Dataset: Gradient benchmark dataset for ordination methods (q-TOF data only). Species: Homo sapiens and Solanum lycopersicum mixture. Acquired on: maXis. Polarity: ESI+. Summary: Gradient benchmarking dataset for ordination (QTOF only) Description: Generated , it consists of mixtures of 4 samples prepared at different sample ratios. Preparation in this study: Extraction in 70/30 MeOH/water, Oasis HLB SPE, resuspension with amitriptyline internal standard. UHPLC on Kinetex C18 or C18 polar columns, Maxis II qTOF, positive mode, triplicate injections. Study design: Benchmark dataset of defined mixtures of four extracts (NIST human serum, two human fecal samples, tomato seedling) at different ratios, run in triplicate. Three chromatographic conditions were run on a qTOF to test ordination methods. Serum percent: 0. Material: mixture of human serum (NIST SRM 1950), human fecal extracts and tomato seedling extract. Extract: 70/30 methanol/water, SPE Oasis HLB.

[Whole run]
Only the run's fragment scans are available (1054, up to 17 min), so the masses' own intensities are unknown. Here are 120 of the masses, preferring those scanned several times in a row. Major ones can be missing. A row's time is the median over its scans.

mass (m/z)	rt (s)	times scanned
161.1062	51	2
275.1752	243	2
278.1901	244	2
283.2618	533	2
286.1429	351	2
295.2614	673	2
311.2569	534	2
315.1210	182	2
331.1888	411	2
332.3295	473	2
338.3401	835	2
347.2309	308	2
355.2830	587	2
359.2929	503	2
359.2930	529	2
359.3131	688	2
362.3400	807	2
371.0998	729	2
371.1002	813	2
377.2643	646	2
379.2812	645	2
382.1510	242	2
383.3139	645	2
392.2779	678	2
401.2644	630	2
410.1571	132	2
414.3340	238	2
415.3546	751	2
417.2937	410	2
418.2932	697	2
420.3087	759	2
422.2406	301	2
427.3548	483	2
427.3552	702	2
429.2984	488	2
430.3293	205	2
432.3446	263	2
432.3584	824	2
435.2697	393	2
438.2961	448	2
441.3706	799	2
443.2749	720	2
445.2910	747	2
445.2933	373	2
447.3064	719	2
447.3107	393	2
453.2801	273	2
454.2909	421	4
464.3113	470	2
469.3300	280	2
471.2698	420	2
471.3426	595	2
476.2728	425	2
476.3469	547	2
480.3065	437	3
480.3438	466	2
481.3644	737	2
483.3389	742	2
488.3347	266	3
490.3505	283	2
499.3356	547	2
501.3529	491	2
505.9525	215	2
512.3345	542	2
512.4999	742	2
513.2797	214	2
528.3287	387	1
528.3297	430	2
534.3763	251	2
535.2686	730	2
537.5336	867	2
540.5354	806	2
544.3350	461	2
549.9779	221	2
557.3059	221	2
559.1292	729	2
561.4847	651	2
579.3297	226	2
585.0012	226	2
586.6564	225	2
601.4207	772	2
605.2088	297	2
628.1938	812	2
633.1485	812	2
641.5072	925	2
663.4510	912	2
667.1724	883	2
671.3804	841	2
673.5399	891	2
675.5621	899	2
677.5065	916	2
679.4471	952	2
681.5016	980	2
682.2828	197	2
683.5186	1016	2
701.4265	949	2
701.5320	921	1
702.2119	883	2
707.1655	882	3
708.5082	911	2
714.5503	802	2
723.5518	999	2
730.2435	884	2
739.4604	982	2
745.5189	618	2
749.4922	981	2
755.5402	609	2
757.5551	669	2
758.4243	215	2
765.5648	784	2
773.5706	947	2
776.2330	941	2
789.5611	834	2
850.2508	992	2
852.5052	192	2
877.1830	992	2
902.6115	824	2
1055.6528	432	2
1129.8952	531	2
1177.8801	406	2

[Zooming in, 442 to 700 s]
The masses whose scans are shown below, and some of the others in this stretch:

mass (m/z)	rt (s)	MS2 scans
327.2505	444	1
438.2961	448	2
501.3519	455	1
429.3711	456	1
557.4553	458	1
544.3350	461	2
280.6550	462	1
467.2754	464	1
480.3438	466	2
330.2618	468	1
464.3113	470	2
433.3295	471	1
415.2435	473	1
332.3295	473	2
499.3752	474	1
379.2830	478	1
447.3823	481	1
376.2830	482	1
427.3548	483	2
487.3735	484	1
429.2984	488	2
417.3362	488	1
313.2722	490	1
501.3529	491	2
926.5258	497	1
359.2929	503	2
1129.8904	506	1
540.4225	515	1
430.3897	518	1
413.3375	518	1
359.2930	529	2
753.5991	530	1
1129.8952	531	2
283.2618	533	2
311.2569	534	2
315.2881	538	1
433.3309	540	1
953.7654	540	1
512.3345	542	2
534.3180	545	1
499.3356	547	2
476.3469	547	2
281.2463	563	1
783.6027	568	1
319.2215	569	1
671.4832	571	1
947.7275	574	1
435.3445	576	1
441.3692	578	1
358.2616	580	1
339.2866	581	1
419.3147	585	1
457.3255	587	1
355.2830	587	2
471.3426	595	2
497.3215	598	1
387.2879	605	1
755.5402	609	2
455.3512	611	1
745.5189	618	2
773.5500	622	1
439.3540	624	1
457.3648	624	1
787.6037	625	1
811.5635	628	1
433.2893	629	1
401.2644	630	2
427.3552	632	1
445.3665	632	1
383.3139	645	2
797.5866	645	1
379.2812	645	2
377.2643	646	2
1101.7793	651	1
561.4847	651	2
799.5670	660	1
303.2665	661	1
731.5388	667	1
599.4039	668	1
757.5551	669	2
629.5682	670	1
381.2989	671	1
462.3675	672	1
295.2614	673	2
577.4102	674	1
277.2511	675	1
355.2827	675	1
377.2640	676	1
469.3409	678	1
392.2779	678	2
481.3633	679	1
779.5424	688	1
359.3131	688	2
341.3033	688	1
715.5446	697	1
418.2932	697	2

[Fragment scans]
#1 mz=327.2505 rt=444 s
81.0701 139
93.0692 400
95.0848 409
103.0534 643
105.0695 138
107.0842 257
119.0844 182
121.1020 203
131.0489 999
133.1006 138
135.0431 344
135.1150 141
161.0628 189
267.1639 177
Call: Ion formula probably C19H35O4+. A better scan would help confirm this. Confidence 0.84.
Possible structures for C19H34O4 [M+H]+ (probability): 0.24 Avocadyne Acetate, C#CCCCCCCCCCCCC(O)CC(O)COC(C)=O | 0.03 1,2-dihydroxyheptadec-16-yn-4-yl acetate, C#CCCCCCCCCCCCC(CC(O)CO)OC(C)=O | 0.73 other
Assigned peaks: m/z 81.0701 C6H9+ | m/z 93.0692 C7H9+ | m/z 95.0848 C7H11+ | m/z 103.0534 C8H7+ | m/z 105.0695 C8H9+ | m/z 119.0844 C9H11+ | m/z 121.1020 C9H13+ | m/z 131.0489 C9H7O+ | m/z 133.1006 C10H13+ | m/z 135.0431 C8H7O2+

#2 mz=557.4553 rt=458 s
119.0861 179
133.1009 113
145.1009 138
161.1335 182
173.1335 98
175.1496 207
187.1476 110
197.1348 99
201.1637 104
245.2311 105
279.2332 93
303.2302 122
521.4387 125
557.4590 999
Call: Fragments with one fitting formula: 145.1009 C11H13+, 133.1009 C10H13+, 119.0861 C9H11+.

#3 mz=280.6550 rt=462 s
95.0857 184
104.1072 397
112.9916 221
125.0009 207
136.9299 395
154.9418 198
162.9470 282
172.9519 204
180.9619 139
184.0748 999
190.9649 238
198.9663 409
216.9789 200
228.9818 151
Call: Likely inorganic or metal-containing ion. A better scan would help confirm this. Confidence 0.72.

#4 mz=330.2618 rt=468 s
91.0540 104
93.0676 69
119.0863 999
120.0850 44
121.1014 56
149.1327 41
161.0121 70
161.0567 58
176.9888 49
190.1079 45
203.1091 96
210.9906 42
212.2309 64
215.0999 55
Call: Fragments with one fitting formula: 121.1014 C9H13+, 91.0540 C7H7+.

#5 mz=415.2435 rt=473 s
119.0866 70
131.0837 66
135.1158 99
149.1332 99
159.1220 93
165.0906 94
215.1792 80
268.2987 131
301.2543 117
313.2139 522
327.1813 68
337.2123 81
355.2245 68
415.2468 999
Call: Ion formula probably C23H36NaO5+. A better scan would help confirm this. Confidence 0.81.
Assigned peaks: m/z 135.1158 C10H15+ | m/z 149.1332 C11H17+ | m/z 165.0906 C10H13O2+ | m/z 215.1792 C16H23+ | m/z 313.2139 C19H30NaO2+ | m/z 337.2123 C21H30NaO2+ (loss of C2H6O3) | m/z 355.2245 C21H32NaO3+ (loss of C2H4O2) | m/z 415.2468 C23H36NaO5+ (precursor)

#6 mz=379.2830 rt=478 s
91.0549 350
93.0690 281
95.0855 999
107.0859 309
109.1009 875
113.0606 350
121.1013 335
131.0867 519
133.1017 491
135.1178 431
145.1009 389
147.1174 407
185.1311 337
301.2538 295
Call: Composition C23H39O4+; not identified further. A better scan would help confirm this.

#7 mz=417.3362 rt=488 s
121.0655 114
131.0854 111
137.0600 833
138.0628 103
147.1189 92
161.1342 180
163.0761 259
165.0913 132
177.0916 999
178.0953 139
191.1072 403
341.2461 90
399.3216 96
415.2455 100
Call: Composition C27H45O3+; not identified further. A better scan would help confirm this. Confidence 0.97.
Possible structures for C27H44O3 [M+H]+ (probability): 0.07 Calcitriol, C=C1C(=CC=C2CCCC3(C)C2CCC3C(C)CCCC(C)(C)O)CC(O)CC1O | 0.03 Secalciferol, C=C1CCC(O)CC1=CC=C1CCCC2(C)C1CCC2C(C)CCC(O)C(C)(C)O | 0.90 other
Assigned peaks: m/z 121.0655 C8H9O+ | m/z 131.0854 C10H11+ | m/z 137.0600 C8H9O2+ | m/z 165.0913 C10H13O2+ | m/z 177.0916 C11H13O2+ | m/z 191.1072 C12H15O2+

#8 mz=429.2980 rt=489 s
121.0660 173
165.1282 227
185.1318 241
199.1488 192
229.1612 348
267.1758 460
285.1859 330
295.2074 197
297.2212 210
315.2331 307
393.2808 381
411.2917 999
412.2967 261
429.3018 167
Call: Composition C27H41O4+; not identified further. A better scan would help confirm this.

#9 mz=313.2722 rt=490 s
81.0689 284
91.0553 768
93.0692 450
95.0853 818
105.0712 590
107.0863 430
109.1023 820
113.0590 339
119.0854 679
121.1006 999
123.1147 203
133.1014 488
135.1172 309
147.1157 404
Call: C19H37O3+; most likely C19H36O3 as [M+H]+. No structure assigned. A better scan would help confirm this. Confidence 0.73.
Assigned peaks: m/z 81.0689 C6H9+ | m/z 93.0692 C7H9+ | m/z 95.0853 C7H11+ | m/z 107.0863 C8H11+ | m/z 113.0590 C6H9O2+ | m/z 119.0854 C9H11+ | m/z 121.1006 C9H13+ | m/z 133.1014 C10H13+ | m/z 135.1172 C10H15+ | m/z 147.1157 C11H15+

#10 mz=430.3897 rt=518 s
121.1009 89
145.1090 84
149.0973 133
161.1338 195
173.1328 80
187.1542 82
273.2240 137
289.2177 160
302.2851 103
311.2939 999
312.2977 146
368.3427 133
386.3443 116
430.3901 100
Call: Ion formula probably C25H52NO4+. A better scan would help confirm this.

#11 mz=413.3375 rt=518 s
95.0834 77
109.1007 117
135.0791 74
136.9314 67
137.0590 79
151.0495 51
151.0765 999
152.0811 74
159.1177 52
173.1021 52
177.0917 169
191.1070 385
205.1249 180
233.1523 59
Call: Ion formula probably C28H45O2+. A better scan would help confirm this.

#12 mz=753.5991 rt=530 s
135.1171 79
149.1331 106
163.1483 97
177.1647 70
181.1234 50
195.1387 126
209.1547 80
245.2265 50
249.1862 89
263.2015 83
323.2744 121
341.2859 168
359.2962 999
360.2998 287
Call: Ion formula probably C48H81O6+. This ion alone may not settle the call.

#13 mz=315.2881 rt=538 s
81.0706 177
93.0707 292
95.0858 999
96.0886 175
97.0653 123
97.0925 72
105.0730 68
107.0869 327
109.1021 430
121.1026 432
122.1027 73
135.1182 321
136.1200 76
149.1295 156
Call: Fragments with one fitting formula: 97.0653 C6H9O+, 95.0858 C7H11+.

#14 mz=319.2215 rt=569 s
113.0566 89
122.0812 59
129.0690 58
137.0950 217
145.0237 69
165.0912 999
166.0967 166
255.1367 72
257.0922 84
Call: Fragments with one fitting formula: 122.0812 C4H12NO3+. Formula candidates: C15H31N2O5+, score 0.18.

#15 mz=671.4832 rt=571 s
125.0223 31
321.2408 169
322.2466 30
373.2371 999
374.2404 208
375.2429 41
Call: Formula candidates: C39H68NaO7+, score 0.32.

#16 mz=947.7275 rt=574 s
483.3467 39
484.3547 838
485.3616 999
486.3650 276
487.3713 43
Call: Ion formula probably C58H100NaO8+. This ion alone may not settle the call. Confidence 0.74.
Assigned peaks: m/z 484.3547 C31H48O4+•

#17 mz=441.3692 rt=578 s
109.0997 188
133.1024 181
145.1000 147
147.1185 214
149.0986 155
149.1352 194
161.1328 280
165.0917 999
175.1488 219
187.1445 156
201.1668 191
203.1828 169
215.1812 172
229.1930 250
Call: [M+H]+ of C30H48O2; best candidate, uncertain: Soyaspongenol C, CC1(C)C=CC2(C)CCC3(C)C(=CCC4C5(C)CCC(O)C(C)(CO)C5CCC43C)C2C1.

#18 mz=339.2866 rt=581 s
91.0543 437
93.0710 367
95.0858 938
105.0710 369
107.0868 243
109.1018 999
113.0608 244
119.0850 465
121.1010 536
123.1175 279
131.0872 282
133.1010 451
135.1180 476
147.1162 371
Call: Ion formula probably C21H39O3+. A better scan would help confirm this. Confidence 0.79.
Assigned peaks: m/z 91.0543 C7H7+ | m/z 95.0858 C7H11+ | m/z 109.1018 C8H13+ | m/z 119.0850 C9H11+ | m/z 121.1010 C9H13+ | m/z 123.1175 C9H15+ | m/z 133.1010 C10H13+ | m/z 147.1162 C11H15+

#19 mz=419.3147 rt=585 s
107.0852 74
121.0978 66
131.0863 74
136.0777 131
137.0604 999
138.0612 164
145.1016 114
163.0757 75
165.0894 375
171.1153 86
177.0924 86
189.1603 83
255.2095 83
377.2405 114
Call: Ion formula probably C26H43O4+. Confidence 0.69.
Assigned peaks: m/z 107.0852 C8H11+ | m/z 137.0604 C8H9O2+ | m/z 145.1016 C11H13+ | m/z 163.0757 C10H11O2+ | m/z 255.2095 C19H27+

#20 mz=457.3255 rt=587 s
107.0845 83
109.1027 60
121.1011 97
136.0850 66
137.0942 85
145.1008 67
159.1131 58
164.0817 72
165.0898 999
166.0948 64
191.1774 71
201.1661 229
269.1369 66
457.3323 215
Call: Fragments with one fitting formula: 145.1008 C11H13+, 121.1011 C9H13+.

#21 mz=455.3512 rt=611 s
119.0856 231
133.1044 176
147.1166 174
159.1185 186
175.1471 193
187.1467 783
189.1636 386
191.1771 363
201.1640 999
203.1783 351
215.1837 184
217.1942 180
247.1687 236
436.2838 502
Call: C30H47O3+; most likely C30H46O3 as [M+H]+. No structure assigned. Confidence 0.72. Likely class: Prenol lipids.
Possible structures for C30H46O3 [M+H]+ (probability): 0.16 3-Hydroxy-11-ursen-28,13-olide, CC1CCC23CCC4(C)C5(C)CCC6C(C)(C)C(O)CCC6(C)C5C=CC4(OC2=O)C3C1C | 0.04 3alpha-hydroxyolean-11-en-28,13beta-olide, CC1(C)CCC23CCC4(C)C5(C)CCC6C(C)(C)C(O)CCC6(C)C5C=CC4(OC2=O)C3C1 | 0.03 Abruslactone A, CC12CC(OC1=O)C1(C)CCC3(C)C(=CCC4C5(C)CCC(O)C(C)(C)C5CCC43C)C1C2 | 0.77 other
Assigned peaks: m/z 119.0856 C9H11+ | m/z 147.1166 C11H15+ | m/z 175.1471 C13H19+ | m/z 189.1636 C14H21+ | m/z 201.1640 C15H21+ | m/z 203.1783 C15H23+ | m/z 217.1942 C16H25+ | m/z 247.1687 C16H23O2+

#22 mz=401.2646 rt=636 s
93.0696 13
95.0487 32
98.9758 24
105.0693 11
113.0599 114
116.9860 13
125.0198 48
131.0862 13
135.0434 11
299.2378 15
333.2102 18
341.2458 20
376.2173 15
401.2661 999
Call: C23H38NaO4+; most likely C23H38O4 as [M+Na]+. No structure assigned. Confidence 0.88.
Possible structures for C23H38O4 [M+Na]+ (probability): 0.07 Persenone A, CCCCCC=CCC=CCCCCCC=CC(=O)CC(O)COC(C)=O | 0.06 CCC=CC=CC=CCCCCCCCCC1(C)CC(C)(CC(=O)O)OO1 | 0.87 other
Assigned peaks: m/z 93.0696 C7H9+ | m/z 95.0487 C6H7O+ | m/z 105.0693 C8H9+ | m/z 113.0599 C6H9O2+ | m/z 125.0198 C4H6NaO3+ | m/z 131.0862 C10H11+ | m/z 135.0434 C8H7O2+ | m/z 299.2378 C21H31O+ | m/z 341.2458 C21H34NaO2+ (loss of C2H4O2) | m/z 401.2661 C23H38NaO4+ (precursor)

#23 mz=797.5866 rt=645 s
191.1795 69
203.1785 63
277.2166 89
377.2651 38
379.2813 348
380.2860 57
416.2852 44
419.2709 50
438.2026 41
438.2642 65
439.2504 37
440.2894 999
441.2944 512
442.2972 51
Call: Ion formula probably C45H83NO8P+. What was isolated is the M+1 isotope of that ion. Confidence 0.63.

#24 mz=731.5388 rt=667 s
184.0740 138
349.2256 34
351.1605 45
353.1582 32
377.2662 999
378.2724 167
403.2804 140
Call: Composition C42H76NaO8+; not identified further. A better scan would help confirm this. Confidence 0.92.
Assigned peaks: m/z 403.2804 C23H40NaO4+

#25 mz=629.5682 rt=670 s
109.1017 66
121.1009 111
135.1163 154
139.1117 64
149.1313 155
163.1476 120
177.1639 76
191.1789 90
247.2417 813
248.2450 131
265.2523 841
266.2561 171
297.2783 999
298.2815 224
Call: Composition C38H77O6+; not identified further. Confidence 0.99.
Assigned peaks: m/z 109.1017 C8H13+ | m/z 121.1009 C9H13+ | m/z 135.1163 C10H15+ | m/z 139.1117 C9H15O+ | m/z 149.1313 C11H17+ | m/z 163.1476 C12H19+ | m/z 177.1639 C13H21+ | m/z 191.1789 C14H23+ | m/z 247.2417 C18H31+ | m/z 265.2523 C18H33O+ | m/z 297.2783 C19H37O2+

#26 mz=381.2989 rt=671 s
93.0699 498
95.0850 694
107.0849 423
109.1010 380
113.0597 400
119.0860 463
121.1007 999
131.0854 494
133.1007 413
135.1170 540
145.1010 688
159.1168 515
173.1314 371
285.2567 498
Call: Composition C23H41O4+; not identified further. Confidence 0.98.
Assigned peaks: m/z 93.0699 C7H9+ | m/z 95.0850 C7H11+ | m/z 107.0849 C8H11+ | m/z 109.1010 C8H13+ | m/z 113.0597 C6H9O2+ | m/z 119.0860 C9H11+ | m/z 121.1007 C9H13+ | m/z 131.0854 C10H11+ | m/z 133.1007 C10H13+ | m/z 135.1170 C10H15+ | m/z 145.1010 C11H13+ | m/z 159.1168 C12H15+ | m/z 173.1314 C13H17+ | m/z 285.2567 C21H33+

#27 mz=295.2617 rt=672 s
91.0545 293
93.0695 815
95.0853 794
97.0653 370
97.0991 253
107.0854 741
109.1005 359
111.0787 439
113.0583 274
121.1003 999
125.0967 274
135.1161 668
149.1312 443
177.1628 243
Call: Composition C19H35O2+; not identified further. Confidence 0.99.
Assigned peaks: m/z 91.0545 C7H7+ | m/z 93.0695 C7H9+ | m/z 95.0853 C7H11+ | m/z 97.0653 C6H9O+ | m/z 107.0854 C8H11+ | m/z 109.1005 C8H13+ | m/z 121.1003 C9H13+ | m/z 125.0967 C8H13O+ | m/z 135.1161 C10H15+ | m/z 177.1628 C13H21+

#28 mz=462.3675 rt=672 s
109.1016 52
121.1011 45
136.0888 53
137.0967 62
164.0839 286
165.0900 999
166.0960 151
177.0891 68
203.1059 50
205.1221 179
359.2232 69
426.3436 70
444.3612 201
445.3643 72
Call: Fragments with one fitting formula: 137.0967 C9H13O+, 109.1016 C8H13+. Formula candidates: C25H53NO4P+, score 0.23.

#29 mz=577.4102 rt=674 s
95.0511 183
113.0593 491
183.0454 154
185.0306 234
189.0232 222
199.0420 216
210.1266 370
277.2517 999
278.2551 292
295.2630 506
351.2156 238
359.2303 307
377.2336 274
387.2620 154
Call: Unknown.

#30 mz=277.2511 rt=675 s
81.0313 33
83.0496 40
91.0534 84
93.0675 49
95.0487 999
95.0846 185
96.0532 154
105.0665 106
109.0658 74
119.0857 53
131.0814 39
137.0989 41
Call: Composition C19H33O+; not identified further. Confidence 0.99.
Possible structures for C19H32O [M+H]+ (probability): 0.11 2-pentadec-14-enylfuran, C=CCCCCCCCCCCCCCc1ccco1 | 0.89 other
Assigned peaks: m/z 83.0496 C5H7O+ | m/z 91.0534 C7H7+ | m/z 95.0487 C6H7O+ | m/z 95.0846 C7H11+ | m/z 119.0857 C9H11+

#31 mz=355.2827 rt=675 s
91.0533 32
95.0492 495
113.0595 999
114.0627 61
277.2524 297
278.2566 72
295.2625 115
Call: C21H39O4+; most likely C21H38O4 as [M+H]+. No structure assigned. Confidence 0.96.
Possible structures for C21H38O4 [M+H]+ (probability): 0.38 Persenone B, CCCCCCCCCCCCCC=CC(=O)CC(O)COC(C)=O | 0.04 [(2R,3R,4R)-2-methyl-5-oxo-4-tetradecyloxolan-3-yl] acetate, CCCCCCCCCCCCCCC1C(=O)OC(C)C1OC(C)=O | 0.03 7-(2-hydroxytetradecyl)-2,6-dioxabicyclo[3.3.1]nonan-3-one, CCCCCCCCCCCCC(O)CC1CC2CC(CC(=O)O2)O1 | 0.55 other
Assigned peaks: m/z 95.0492 C6H7O+ | m/z 113.0595 C6H9O2+ | m/z 277.2524 C19H33O+ (loss of C2H6O3) | m/z 295.2625 C19H35O2+ (loss of C2H4O2)

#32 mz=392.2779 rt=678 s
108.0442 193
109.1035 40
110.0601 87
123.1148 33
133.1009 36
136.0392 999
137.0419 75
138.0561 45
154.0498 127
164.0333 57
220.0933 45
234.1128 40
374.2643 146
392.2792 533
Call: Composition C23H38NO4+; not identified further. Confidence 1.00.
Assigned peaks: m/z 108.0442 C6H6NO+ | m/z 110.0601 C6H8NO+ | m/z 136.0392 C7H6NO2+ | m/z 154.0498 C7H8NO3+ | m/z 164.0333 C8H6NO3+ | m/z 234.1128 C13H16NO3+ | m/z 392.2792 C23H38NO4+ (precursor)

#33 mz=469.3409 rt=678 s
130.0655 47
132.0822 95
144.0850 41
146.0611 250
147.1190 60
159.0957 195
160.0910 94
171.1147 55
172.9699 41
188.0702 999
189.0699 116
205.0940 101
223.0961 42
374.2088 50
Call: [M+H]+ of FA 18:1 amide of tryptophan, C29H44N2O3; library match, given at the level the spectrum supports.
Assigned peaks: m/z 130.0655 C9H8N+ | m/z 188.0702 C11H10NO2+ | m/z 189.0699 C15H9+

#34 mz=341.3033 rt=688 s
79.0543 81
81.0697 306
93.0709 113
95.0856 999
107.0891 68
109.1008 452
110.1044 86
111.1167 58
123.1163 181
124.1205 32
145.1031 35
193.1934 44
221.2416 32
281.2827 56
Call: Composition C21H41O3+; not identified further. Confidence 0.99.
Assigned peaks: m/z 79.0543 C6H7+ | m/z 81.0697 C6H9+ | m/z 95.0856 C7H11+ | m/z 109.1008 C8H13+ | m/z 111.1167 C8H15+ | m/z 123.1163 C9H15+ | m/z 281.2827 C19H37O+ (loss of C2H4O2)

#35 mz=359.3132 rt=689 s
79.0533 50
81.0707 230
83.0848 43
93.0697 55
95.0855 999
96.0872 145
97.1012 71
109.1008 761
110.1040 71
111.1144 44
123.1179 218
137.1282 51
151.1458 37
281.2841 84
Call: C21H43O4+; most likely C21H42O4 as [M+H]+. No structure assigned. Confidence 0.99.
Possible structures for C21H42O4 [M+H]+ (probability): 0.19 CCCCCCCCCCCCCCCC(O)CC(O)COC(C)=O (in silico) | 0.03 methyl 3,8-dihydroxyicosanoate, CCCCCCCCCCCCC(O)CCCCC(O)CC(=O)OC | 0.78 other
Assigned peaks: m/z 79.0533 C6H7+ | m/z 81.0707 C6H9+ | m/z 83.0848 C6H11+ | m/z 93.0697 C7H9+ | m/z 95.0855 C7H11+ | m/z 97.1012 C7H13+ | m/z 109.1008 C8H13+ | m/z 281.2841 C19H37O+ (loss of C2H6O3)

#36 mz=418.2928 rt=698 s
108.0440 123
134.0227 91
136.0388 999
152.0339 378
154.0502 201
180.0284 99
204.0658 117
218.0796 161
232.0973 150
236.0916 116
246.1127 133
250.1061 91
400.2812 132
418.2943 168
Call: Composition C25H40NO4+; not identified further. Confidence 1.00. Likely class: Benzene and substituted derivatives.
Assigned peaks: m/z 108.0440 C6H6NO+ | m/z 134.0227 C7H4NO2+ | m/z 136.0388 C7H6NO2+ | m/z 152.0339 C7H6NO3+ | m/z 154.0502 C7H8NO3+ | m/z 180.0284 C8H6NO4+ | m/z 204.0658 C11H10NO3+ | m/z 232.0973 C13H14NO3+ | m/z 236.0916 C12H14NO4+ | m/z 246.1127 C14H16NO3+ | m/z 250.1061 C13H16NO4+ | m/z 418.2943 C25H40NO4+ (precursor)

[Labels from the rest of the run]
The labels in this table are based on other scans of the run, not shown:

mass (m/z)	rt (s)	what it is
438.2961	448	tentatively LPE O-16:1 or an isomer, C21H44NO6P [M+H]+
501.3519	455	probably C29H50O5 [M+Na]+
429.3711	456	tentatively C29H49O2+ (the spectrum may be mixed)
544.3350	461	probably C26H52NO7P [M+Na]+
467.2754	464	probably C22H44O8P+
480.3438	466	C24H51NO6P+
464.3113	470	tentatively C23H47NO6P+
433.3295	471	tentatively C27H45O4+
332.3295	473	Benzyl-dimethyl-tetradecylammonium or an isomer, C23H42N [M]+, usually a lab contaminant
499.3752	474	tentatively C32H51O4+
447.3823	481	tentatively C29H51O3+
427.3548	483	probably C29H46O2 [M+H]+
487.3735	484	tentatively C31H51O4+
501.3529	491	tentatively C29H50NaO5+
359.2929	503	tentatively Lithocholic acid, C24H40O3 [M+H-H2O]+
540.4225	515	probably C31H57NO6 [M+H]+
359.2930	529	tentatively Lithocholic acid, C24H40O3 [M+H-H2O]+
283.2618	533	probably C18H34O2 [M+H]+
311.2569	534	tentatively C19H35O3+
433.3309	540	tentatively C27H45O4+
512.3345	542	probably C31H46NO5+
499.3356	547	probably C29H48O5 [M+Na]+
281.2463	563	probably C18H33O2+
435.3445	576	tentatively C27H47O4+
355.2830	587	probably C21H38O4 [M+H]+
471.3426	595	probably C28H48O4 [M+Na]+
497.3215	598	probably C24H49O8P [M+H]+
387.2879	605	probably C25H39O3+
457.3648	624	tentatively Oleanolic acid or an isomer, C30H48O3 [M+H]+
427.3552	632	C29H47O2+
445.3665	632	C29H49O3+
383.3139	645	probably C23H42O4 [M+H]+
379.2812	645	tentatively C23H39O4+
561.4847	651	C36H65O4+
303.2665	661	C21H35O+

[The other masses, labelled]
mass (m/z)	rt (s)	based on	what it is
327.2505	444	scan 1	tentatively C19H35O4+
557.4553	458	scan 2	unknown
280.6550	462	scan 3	probably an inorganic or metal-containing ion
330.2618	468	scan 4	unknown
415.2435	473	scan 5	tentatively C23H36NaO5+
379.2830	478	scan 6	probably C23H39O4+
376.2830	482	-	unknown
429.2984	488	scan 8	probably C27H41O4+
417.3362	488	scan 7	probably C27H45O3+
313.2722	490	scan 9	probably C19H36O3 [M+H]+
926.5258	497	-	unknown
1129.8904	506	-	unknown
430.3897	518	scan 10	tentatively C25H52NO4+
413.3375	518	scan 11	tentatively C28H45O2+
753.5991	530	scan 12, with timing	probably [2M+H]+ of the molecule that gives 359.2930 (tentatively Lithocholic acid)
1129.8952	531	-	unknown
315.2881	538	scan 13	unknown
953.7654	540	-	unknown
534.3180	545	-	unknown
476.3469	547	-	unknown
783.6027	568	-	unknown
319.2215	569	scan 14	unknown
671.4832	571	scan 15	unknown
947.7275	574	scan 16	tentatively C58H100NaO8+
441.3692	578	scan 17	tentatively Soyaspongenol C, C30H48O2 [M+H]+
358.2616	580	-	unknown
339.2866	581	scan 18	tentatively C21H39O3+
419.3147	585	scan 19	tentatively C26H43O4+
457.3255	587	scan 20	unknown
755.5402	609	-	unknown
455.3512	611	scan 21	probably C30H46O3 [M+H]+
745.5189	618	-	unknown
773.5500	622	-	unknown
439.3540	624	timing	probably [M+H-H2O]+ of the molecule that gives 457.3648 (tentatively Oleanolic acid or an isomer)
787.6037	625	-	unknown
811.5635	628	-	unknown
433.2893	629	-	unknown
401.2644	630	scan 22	probably C23H38O4 [M+Na]+
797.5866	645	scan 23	perhaps an isotope peak of C45H83NO8P+
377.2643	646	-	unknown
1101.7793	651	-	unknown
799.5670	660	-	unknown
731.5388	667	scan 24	probably C42H76NaO8+
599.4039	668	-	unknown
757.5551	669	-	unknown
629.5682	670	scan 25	C38H77O6+
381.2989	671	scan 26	C23H41O4+
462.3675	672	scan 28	unknown
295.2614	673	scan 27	C19H35O2+
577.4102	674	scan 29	unknown
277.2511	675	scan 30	C19H33O+
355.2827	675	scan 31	probably C21H38O4 [M+H]+
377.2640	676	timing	probably [M+Na]+ of the molecule that gives 355.2827 (C21H38O4)
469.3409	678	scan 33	putatively FA 18:1 amide of tryptophan, C29H44N2O3 [M+H]+
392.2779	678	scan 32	C23H38NO4+
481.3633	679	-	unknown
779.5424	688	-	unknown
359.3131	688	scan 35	probably C21H42O4 [M+H]+
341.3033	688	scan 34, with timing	probably [M+H-H2O]+ of the molecule that gives 359.3131 (C21H42O4)
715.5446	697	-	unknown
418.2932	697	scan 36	C25H40NO4+

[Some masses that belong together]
- At 529 s, 2 masses probably come from one molecule, tentatively Lithocholic acid (C24H40O3): 359.2930 [M+H-H2O]+ and 753.5991 [2M+H]+.
- At 624 s, 2 masses probably come from one molecule, tentatively Oleanolic acid or an isomer (C30H48O3): 457.3648 [M+H]+ and 439.3540 [M+H-H2O]+.
- At 675 s, 2 masses probably come from one molecule, C21H38O4: 355.2827 [M+H]+ and 377.2640 [M+Na]+.
- At 688 s, 2 masses probably come from one molecule, C21H42O4: 359.3131 [M+H]+ and 341.3033 [M+H-H2O]+.